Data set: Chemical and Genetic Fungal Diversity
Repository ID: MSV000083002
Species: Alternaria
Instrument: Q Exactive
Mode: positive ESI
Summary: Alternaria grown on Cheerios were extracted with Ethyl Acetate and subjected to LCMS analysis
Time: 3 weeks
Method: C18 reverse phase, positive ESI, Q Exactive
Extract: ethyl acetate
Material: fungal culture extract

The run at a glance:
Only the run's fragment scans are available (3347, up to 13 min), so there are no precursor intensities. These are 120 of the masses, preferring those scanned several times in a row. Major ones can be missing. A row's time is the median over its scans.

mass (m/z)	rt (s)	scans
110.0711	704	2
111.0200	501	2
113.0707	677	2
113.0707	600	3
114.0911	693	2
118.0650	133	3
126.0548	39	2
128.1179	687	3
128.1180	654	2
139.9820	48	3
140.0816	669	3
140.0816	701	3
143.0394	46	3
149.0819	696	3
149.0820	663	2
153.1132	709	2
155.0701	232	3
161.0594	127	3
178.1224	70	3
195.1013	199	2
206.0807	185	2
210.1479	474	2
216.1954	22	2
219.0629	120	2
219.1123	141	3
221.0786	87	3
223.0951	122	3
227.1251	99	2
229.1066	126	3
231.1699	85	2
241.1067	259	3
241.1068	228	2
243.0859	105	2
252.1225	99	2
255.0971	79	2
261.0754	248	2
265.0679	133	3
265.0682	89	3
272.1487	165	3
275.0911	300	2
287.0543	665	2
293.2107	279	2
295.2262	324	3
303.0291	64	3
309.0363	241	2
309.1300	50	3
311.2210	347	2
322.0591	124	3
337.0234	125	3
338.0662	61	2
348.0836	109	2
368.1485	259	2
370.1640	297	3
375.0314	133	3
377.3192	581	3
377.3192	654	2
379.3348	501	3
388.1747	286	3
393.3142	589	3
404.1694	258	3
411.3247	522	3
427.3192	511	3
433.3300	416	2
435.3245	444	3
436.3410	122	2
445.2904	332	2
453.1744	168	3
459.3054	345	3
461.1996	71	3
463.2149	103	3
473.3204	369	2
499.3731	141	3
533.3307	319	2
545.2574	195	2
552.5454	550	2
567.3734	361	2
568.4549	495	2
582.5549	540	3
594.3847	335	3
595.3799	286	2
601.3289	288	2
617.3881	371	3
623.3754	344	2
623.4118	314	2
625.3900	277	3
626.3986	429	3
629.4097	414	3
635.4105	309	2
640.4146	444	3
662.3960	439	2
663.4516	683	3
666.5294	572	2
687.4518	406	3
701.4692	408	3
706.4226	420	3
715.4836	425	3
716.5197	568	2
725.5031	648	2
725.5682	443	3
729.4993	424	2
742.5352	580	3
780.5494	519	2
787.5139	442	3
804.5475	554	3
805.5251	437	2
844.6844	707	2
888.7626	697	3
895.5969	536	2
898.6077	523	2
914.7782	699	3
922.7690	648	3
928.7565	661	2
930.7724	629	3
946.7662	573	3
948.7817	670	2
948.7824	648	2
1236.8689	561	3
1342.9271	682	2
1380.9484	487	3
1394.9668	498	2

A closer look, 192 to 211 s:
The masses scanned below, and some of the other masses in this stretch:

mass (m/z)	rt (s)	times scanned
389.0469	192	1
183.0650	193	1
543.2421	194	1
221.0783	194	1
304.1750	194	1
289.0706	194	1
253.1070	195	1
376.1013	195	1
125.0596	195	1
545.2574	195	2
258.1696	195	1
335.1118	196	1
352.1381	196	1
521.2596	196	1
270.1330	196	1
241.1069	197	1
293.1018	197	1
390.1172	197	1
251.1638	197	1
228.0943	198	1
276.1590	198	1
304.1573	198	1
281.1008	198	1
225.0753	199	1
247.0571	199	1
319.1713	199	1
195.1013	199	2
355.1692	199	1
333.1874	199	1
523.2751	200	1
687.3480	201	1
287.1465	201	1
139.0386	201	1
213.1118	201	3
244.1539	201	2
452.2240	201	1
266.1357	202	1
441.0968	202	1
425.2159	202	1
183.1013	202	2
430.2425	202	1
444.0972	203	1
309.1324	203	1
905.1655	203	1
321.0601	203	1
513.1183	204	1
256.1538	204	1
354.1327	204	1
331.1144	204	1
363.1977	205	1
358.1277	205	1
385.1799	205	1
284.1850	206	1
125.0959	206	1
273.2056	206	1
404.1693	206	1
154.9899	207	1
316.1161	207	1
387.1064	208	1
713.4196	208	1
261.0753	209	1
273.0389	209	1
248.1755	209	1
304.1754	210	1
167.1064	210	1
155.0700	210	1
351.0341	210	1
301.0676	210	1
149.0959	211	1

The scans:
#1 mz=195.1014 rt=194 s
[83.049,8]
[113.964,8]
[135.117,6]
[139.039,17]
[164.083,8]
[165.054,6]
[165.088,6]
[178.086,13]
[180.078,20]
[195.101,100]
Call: Composition C11H15O3+; not identified further.

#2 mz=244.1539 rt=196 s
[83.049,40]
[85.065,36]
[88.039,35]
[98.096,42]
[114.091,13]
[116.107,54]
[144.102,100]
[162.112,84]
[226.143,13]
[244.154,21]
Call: Composition C12H22NO4+; not identified further.

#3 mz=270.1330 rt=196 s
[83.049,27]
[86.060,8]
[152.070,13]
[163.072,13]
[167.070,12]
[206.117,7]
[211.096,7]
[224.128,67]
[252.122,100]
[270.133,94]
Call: Likely formula C13H19NO5 ([M+H]+, ion C13H20NO5+).

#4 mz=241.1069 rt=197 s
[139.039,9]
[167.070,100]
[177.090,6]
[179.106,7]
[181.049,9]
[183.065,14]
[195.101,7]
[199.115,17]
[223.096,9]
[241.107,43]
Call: Likely formula C12H16O5 ([M+H]+, ion C12H17O5+).

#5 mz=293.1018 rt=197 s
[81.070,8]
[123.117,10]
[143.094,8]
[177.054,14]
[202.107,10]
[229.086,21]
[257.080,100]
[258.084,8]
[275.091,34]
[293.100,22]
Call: [M+H]+ of C15H16O6. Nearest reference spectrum Altenuene, COc1cc(O)c2c(c1)C1=CC(O)C(O)CC1(C)OC2=O; the fit is partial, so an isomer is as likely.

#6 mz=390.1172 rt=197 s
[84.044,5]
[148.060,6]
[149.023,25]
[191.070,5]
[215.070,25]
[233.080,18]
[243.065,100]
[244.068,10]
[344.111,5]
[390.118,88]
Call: Best ion formula, uncertain: C19H20NO8+.

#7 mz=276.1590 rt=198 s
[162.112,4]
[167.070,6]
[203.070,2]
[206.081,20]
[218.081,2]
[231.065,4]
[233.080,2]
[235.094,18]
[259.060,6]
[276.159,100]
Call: Likely formula C16H21NO3 ([M+H]+, ion C16H22NO3+).

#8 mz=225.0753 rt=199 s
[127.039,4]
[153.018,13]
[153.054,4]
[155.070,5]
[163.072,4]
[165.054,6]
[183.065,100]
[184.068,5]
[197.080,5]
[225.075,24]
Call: Composition C11H13O5+; not identified further.

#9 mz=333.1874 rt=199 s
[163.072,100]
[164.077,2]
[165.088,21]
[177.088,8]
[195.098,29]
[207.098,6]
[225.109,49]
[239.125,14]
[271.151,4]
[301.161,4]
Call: Likely formula C12H24N6O5 ([M+H]+, ion C12H25N6O5+).
Candidates for C12H24N6O5 [M+H]+, with the chance of each: COCN(COC)c1nc(NCO)nc(N(COC)COC)n1: 47%; COCNc1nc(N(CO)COC)nc(N(COC)COC)n1: 30%; something else: 23%

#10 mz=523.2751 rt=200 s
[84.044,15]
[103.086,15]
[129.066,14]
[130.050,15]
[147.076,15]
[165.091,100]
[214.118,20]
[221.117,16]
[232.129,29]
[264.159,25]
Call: Likely formula C25H38N4O8 ([M+H]+, ion C25H39N4O8+).

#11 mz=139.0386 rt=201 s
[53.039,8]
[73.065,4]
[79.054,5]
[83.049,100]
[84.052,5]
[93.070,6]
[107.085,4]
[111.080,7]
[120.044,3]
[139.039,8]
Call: Composition C7H7O3+; not identified further.

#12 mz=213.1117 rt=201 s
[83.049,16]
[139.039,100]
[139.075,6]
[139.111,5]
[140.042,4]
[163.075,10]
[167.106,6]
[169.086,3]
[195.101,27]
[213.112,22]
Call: Composition C11H17O4+; not identified further.

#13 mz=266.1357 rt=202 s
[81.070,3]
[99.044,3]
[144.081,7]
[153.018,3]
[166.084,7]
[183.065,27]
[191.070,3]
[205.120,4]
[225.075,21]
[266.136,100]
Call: Best ion formula, uncertain: C12H21NNaO4+.

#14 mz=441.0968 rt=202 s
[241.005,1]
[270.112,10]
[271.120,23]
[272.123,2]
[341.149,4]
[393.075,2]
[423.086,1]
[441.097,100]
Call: Candidate ion formulas, none certain: C20H23Cl2N2O5+ 0.15.

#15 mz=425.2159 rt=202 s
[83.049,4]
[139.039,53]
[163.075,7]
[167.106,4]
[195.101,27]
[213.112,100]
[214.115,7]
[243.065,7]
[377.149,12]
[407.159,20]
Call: Best ion formula, uncertain: C22H33O8+.

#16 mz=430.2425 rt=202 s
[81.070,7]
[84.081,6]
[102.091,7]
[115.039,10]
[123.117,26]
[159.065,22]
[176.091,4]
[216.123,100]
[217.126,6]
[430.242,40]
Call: [M+H]+ of C21H35NO8, probably COC(=O)CCC(=O)OCCN1C(C)(C)CC(OC(=O)CCC(=O)OC)CC1(C)C. Class: Carboxylic acids and derivatives.
Candidates for C21H35NO8 [M+H]+, with the chance of each: COC(=O)CCC(=O)OCCN1C(C)(C)CC(OC(=O)CCC(=O)OC)CC1(C)C: 78%; something else: 22%

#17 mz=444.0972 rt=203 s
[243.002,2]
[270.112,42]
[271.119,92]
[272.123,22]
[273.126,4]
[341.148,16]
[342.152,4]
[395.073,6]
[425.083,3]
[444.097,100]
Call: [M+H]+ of C21H19Cl2N5O2, probably CC(Oc1ccc2[nH]nc(C=Cc3cnn(CCO)c3)c2c1)c1c(Cl)cncc1Cl.
Candidates for C21H19Cl2N5O2 [M+H]+, with the chance of each: CC(Oc1ccc2[nH]nc(C=Cc3cnn(CCO)c3)c2c1)c1c(Cl)cncc1Cl: 72%; something else: 28%

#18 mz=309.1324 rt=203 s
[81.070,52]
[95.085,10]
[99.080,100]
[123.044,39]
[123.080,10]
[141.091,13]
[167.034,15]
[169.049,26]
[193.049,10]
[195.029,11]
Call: Tentatively 11-Hydroxycurvularin, CC1CCCC(O)CC(=O)c2c(O)cc(O)cc2CC(=O)O1 (C16H20O6, [M+H]+).
Candidates for C16H20O6 [M+H]+, with the chance of each: 11-Hydroxycurvularin, CC1CCCC(O)CC(=O)c2c(O)cc(O)cc2CC(=O)O1: 68%; Curvulone C, CC1CCCC(CC(=O)c2c(O)cc(O)cc2CC(=O)O)O1: 9%; Sumalactone D, CC(O)C1CCCCC(=O)c2c(O)cc(O)cc2CC(=O)O1: 4%; something else: 19%

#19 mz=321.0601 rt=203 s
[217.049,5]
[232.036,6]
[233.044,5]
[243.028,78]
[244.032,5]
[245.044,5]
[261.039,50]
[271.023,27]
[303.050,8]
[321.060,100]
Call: Likely formula C15H12O8 ([M+H]+, ion C15H13O8+).
Candidates for C15H12O8 [M+H]+, with the chance of each: COC(=O)C1OC(=O)c2c(cc3oc(C)cc(=O)c3c2O)C1O: 25%; COC(=O)C1(O)c2c(oc3cccc(O)c3c2=O)OC=CC1O (in silico): 3%; something else: 72%

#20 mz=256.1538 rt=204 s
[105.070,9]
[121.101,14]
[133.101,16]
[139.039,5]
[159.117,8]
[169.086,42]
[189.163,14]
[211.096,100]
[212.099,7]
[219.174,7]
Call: Precursor loses C2H7N to 211.096. Best ion formula, uncertain: C13H22NO4+.

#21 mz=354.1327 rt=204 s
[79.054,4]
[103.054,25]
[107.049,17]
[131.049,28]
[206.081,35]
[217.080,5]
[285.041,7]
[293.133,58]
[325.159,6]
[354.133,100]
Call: Best ion formula, uncertain: C20H20NO5+.

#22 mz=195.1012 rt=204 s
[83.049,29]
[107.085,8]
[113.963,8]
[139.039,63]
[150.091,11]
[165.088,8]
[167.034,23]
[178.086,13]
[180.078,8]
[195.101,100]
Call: Composition C11H15O3+; not identified further.

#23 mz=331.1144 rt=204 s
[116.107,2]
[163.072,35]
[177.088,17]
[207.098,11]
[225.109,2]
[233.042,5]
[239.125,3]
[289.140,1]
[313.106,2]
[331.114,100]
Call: Appears at about the same time as scan 18, and the two masses fit one molecule, C16H20O6, as [M+H]+ there and [M+Na]+ here. The ion is then C16H20NaO6+.
Candidates for C16H20O6 [M+Na]+, with the chance of each: 11-Hydroxycurvularin, CC1CCCC(O)CC(=O)c2c(O)cc(O)cc2CC(=O)O1: 18%; Curvulone C, CC1CCCC(CC(=O)c2c(O)cc(O)cc2CC(=O)O)O1: 3%; something else: 79%

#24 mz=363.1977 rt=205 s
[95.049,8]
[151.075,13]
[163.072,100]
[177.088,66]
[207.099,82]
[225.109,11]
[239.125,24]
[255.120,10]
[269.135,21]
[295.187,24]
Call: Likely formula C13H26N6O6 ([M+H]+, ion C13H27N6O6+).
Candidates for C13H26N6O6 [M+H]+, with the chance of each: COCN(CO)c1nc(N(CO)COC)nc(N(COC)COC)n1: 46%; COCN(COC)c1nc(N(CO)CO)nc(N(COC)COC)n1: 23%; something else: 31%

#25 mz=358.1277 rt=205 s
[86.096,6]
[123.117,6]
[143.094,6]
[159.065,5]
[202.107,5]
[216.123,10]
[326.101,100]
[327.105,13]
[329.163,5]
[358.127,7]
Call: Precursor loses CH4O to 326.101. Best ion formula, uncertain: C19H20NO6+.

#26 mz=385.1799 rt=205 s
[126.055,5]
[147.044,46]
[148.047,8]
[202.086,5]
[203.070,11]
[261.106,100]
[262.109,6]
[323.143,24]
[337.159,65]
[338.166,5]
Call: Elutes with scan 24, and the two masses fit one molecule, C13H26N6O6, as [M+H]+ there and [M+Na]+ here. So this ion is probably C13H26N6NaO6+.
Candidates for C13H26N6O6 [M+Na]+, with the chance of each: COCN(COC)c1nc(N(CO)CO)nc(N(COC)COC)n1: 32%; COCN(CO)c1nc(N(CO)COC)nc(N(COC)COC)n1: 12%; something else: 56%

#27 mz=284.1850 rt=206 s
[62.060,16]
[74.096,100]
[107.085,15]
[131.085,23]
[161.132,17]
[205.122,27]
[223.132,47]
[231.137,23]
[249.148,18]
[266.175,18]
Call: Composition C15H26NO4+; not identified further.

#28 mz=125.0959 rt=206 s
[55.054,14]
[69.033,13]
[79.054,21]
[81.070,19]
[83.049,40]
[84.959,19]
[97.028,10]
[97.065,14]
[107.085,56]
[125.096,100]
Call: Composition C8H13O+; not identified further. Possibly formed in the source.

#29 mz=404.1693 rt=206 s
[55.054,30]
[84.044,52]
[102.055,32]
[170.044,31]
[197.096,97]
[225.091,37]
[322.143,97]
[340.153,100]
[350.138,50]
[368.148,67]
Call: Likely formula C21H25NO7 ([M+H]+, ion C21H26NO7+).

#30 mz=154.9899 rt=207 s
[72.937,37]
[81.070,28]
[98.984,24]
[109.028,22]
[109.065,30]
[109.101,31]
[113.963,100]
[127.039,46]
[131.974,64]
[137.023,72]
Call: Reads as iron adduct ion (FeC4H7N2O+).

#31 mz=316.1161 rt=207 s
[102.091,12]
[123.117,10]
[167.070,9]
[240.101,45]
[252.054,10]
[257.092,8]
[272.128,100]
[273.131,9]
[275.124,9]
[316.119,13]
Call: Precursor loses CO2 to 272.128. Low-mass fragments fit 123.117 C9H15+, 102.091 C5H12NO+. Candidate ion formulas, none certain: C17H18NO5+ 0.60. The first would be C17H17NO5 as [M+H]+.

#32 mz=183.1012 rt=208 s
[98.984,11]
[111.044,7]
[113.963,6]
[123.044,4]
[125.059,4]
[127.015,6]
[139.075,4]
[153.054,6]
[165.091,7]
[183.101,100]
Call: Precursor loses H2O to 165.091. Composition C10H15O3+; not identified further.

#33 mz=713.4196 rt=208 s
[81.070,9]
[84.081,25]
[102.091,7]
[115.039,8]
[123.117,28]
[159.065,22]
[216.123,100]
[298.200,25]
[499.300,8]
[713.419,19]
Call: Best ion formula, uncertain: C36H61N2O12+.

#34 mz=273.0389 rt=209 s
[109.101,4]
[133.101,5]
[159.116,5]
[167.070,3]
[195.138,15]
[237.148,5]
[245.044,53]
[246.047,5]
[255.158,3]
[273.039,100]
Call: Precursor loses CO to 245.044. Likely formula C14H8O6 ([M+H]+, ion C14H9O6+).
Candidates for C14H8O6 [M+H]+, with the chance of each: 1,4,5,8-tetrahydroxyanthraquinone, O=C1c2c(O)ccc(O)c2C(=O)c2c(O)ccc(O)c21: 10%; Canarione, Cc1cc(=O)c2c(O)c3c(cc2o1)C(=O)C(=O)CC3=O: 5%; something else: 85%

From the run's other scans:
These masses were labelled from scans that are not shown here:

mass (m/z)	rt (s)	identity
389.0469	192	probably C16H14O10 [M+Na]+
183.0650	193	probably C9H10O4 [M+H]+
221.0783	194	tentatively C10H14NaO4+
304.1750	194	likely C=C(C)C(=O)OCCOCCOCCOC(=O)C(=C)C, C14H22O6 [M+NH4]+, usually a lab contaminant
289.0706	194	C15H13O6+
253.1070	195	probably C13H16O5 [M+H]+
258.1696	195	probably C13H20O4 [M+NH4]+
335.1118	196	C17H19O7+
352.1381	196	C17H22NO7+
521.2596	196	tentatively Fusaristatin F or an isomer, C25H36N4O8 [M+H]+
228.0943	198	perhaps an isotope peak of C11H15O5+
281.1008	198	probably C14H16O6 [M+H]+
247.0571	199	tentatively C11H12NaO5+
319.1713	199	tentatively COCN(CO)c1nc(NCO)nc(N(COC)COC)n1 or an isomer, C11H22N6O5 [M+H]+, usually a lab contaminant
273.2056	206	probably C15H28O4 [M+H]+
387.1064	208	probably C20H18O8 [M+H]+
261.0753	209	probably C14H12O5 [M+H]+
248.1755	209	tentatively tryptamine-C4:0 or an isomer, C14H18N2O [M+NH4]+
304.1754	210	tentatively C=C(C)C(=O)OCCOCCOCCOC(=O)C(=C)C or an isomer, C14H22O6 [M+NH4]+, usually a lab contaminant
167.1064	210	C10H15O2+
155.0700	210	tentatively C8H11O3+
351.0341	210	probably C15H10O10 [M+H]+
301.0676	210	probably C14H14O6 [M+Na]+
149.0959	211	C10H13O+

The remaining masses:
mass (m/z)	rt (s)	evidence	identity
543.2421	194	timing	probably [M+Na]+ of the molecule that gives 521.2596 (tentatively Fusaristatin F or an isomer)
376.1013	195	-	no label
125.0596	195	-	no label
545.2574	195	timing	probably [M+Na]+ of the molecule that gives 523.2751 (C25H38N4O8)
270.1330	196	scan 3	probably C13H19NO5 [M+H]+
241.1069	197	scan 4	probably C12H16O5 [M+H]+
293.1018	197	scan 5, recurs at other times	tentatively Altenuene or an isomer, C15H16O6 [M+H]+ (perhaps background, or a peak's tail)
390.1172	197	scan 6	tentatively C19H20NO8+
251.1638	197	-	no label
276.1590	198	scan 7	probably C16H21NO3 [M+H]+
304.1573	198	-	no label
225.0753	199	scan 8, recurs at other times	C11H13O5+ (perhaps background, or a peak's tail)
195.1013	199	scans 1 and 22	C11H15O3+
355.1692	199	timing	probably [M+Na]+ of the molecule that gives 333.1874 (C12H24N6O5)
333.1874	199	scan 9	probably C12H24N6O5 [M+H]+
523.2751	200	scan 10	probably C25H38N4O8 [M+H]+
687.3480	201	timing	probably [2M+Na]+ of the molecule that gives 333.1874 (C12H24N6O5)
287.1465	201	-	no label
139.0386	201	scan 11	C7H7O3+
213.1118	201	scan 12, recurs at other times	C11H17O4+ (perhaps background, or a peak's tail)
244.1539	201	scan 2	C12H22NO4+
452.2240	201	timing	probably [M+Na]+ of the molecule that gives 430.2425 (C21H35NO8), usually a lab contaminant
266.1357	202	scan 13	tentatively C12H21NNaO4+
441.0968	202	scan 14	no label
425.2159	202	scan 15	tentatively C22H33O8+
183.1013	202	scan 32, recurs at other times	C10H15O3+ (perhaps background, or a peak's tail)
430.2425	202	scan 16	likely COC(=O)CCC(=O)OCCN1C(C)(C)CC(OC(=O)CCC(=O)OC)CC1(C)C, C21H35NO8 [M+H]+, usually a lab contaminant
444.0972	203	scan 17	likely CC(Oc1ccc2[nH]nc(C=Cc3cnn(CCO)c3)c2c1)c1c(Cl)cncc1Cl, C21H19Cl2N5O2 [M+H]+
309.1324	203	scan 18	tentatively 11-Hydroxycurvularin, C16H20O6 [M+H]+
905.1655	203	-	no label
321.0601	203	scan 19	probably C15H12O8 [M+H]+
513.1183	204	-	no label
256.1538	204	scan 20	tentatively C13H22NO4+
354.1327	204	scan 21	tentatively C20H20NO5+
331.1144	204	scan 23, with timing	probably [M+Na]+ of the molecule that gives 309.1324 (tentatively 11-Hydroxycurvularin)
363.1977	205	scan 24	probably C13H26N6O6 [M+H]+
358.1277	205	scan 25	tentatively C19H20NO6+
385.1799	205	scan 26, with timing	probably [M+Na]+ of the molecule that gives 363.1977 (C13H26N6O6)
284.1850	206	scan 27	C15H26NO4+
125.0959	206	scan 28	C8H13O+
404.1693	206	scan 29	probably C21H25NO7 [M+H]+
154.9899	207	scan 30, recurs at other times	probably an iron adduct ion (perhaps background, or a peak's tail)
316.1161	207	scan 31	no label
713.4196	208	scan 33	tentatively C36H61N2O12+
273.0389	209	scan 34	probably C14H8O6 [M+H]+

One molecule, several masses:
- At 196 s, 2 masses probably come from one molecule, tentatively Fusaristatin F or an isomer (C25H36N4O8): 521.2596 [M+H]+ and 543.2421 [M+Na]+.
- At 199 s, 3 masses probably come from one molecule, C12H24N6O5: 333.1874 [M+H]+, 355.1692 [M+Na]+ and 687.3480 [2M+Na]+.
- At 200 s, 2 masses probably come from one molecule, C25H38N4O8: 523.2751 [M+H]+ and 545.2574 [M+Na]+.
- At 202 s, 2 masses probably come from one molecule, likely COC(=O)CCC(=O)OCCN1C(C)(C)CC(OC(=O)CCC(=O)OC)CC1(C)C (C21H35NO8), usually a lab contaminant: 430.2425 [M+H]+ and 452.2240 [M+Na]+.
- At 203 s, 2 masses probably come from one molecule, tentatively 11-Hydroxycurvularin (C16H20O6): 309.1324 [M+H]+ and 331.1144 [M+Na]+.
- At 205 s, 2 masses probably come from one molecule, C13H26N6O6: 363.1977 [M+H]+ and 385.1799 [M+Na]+.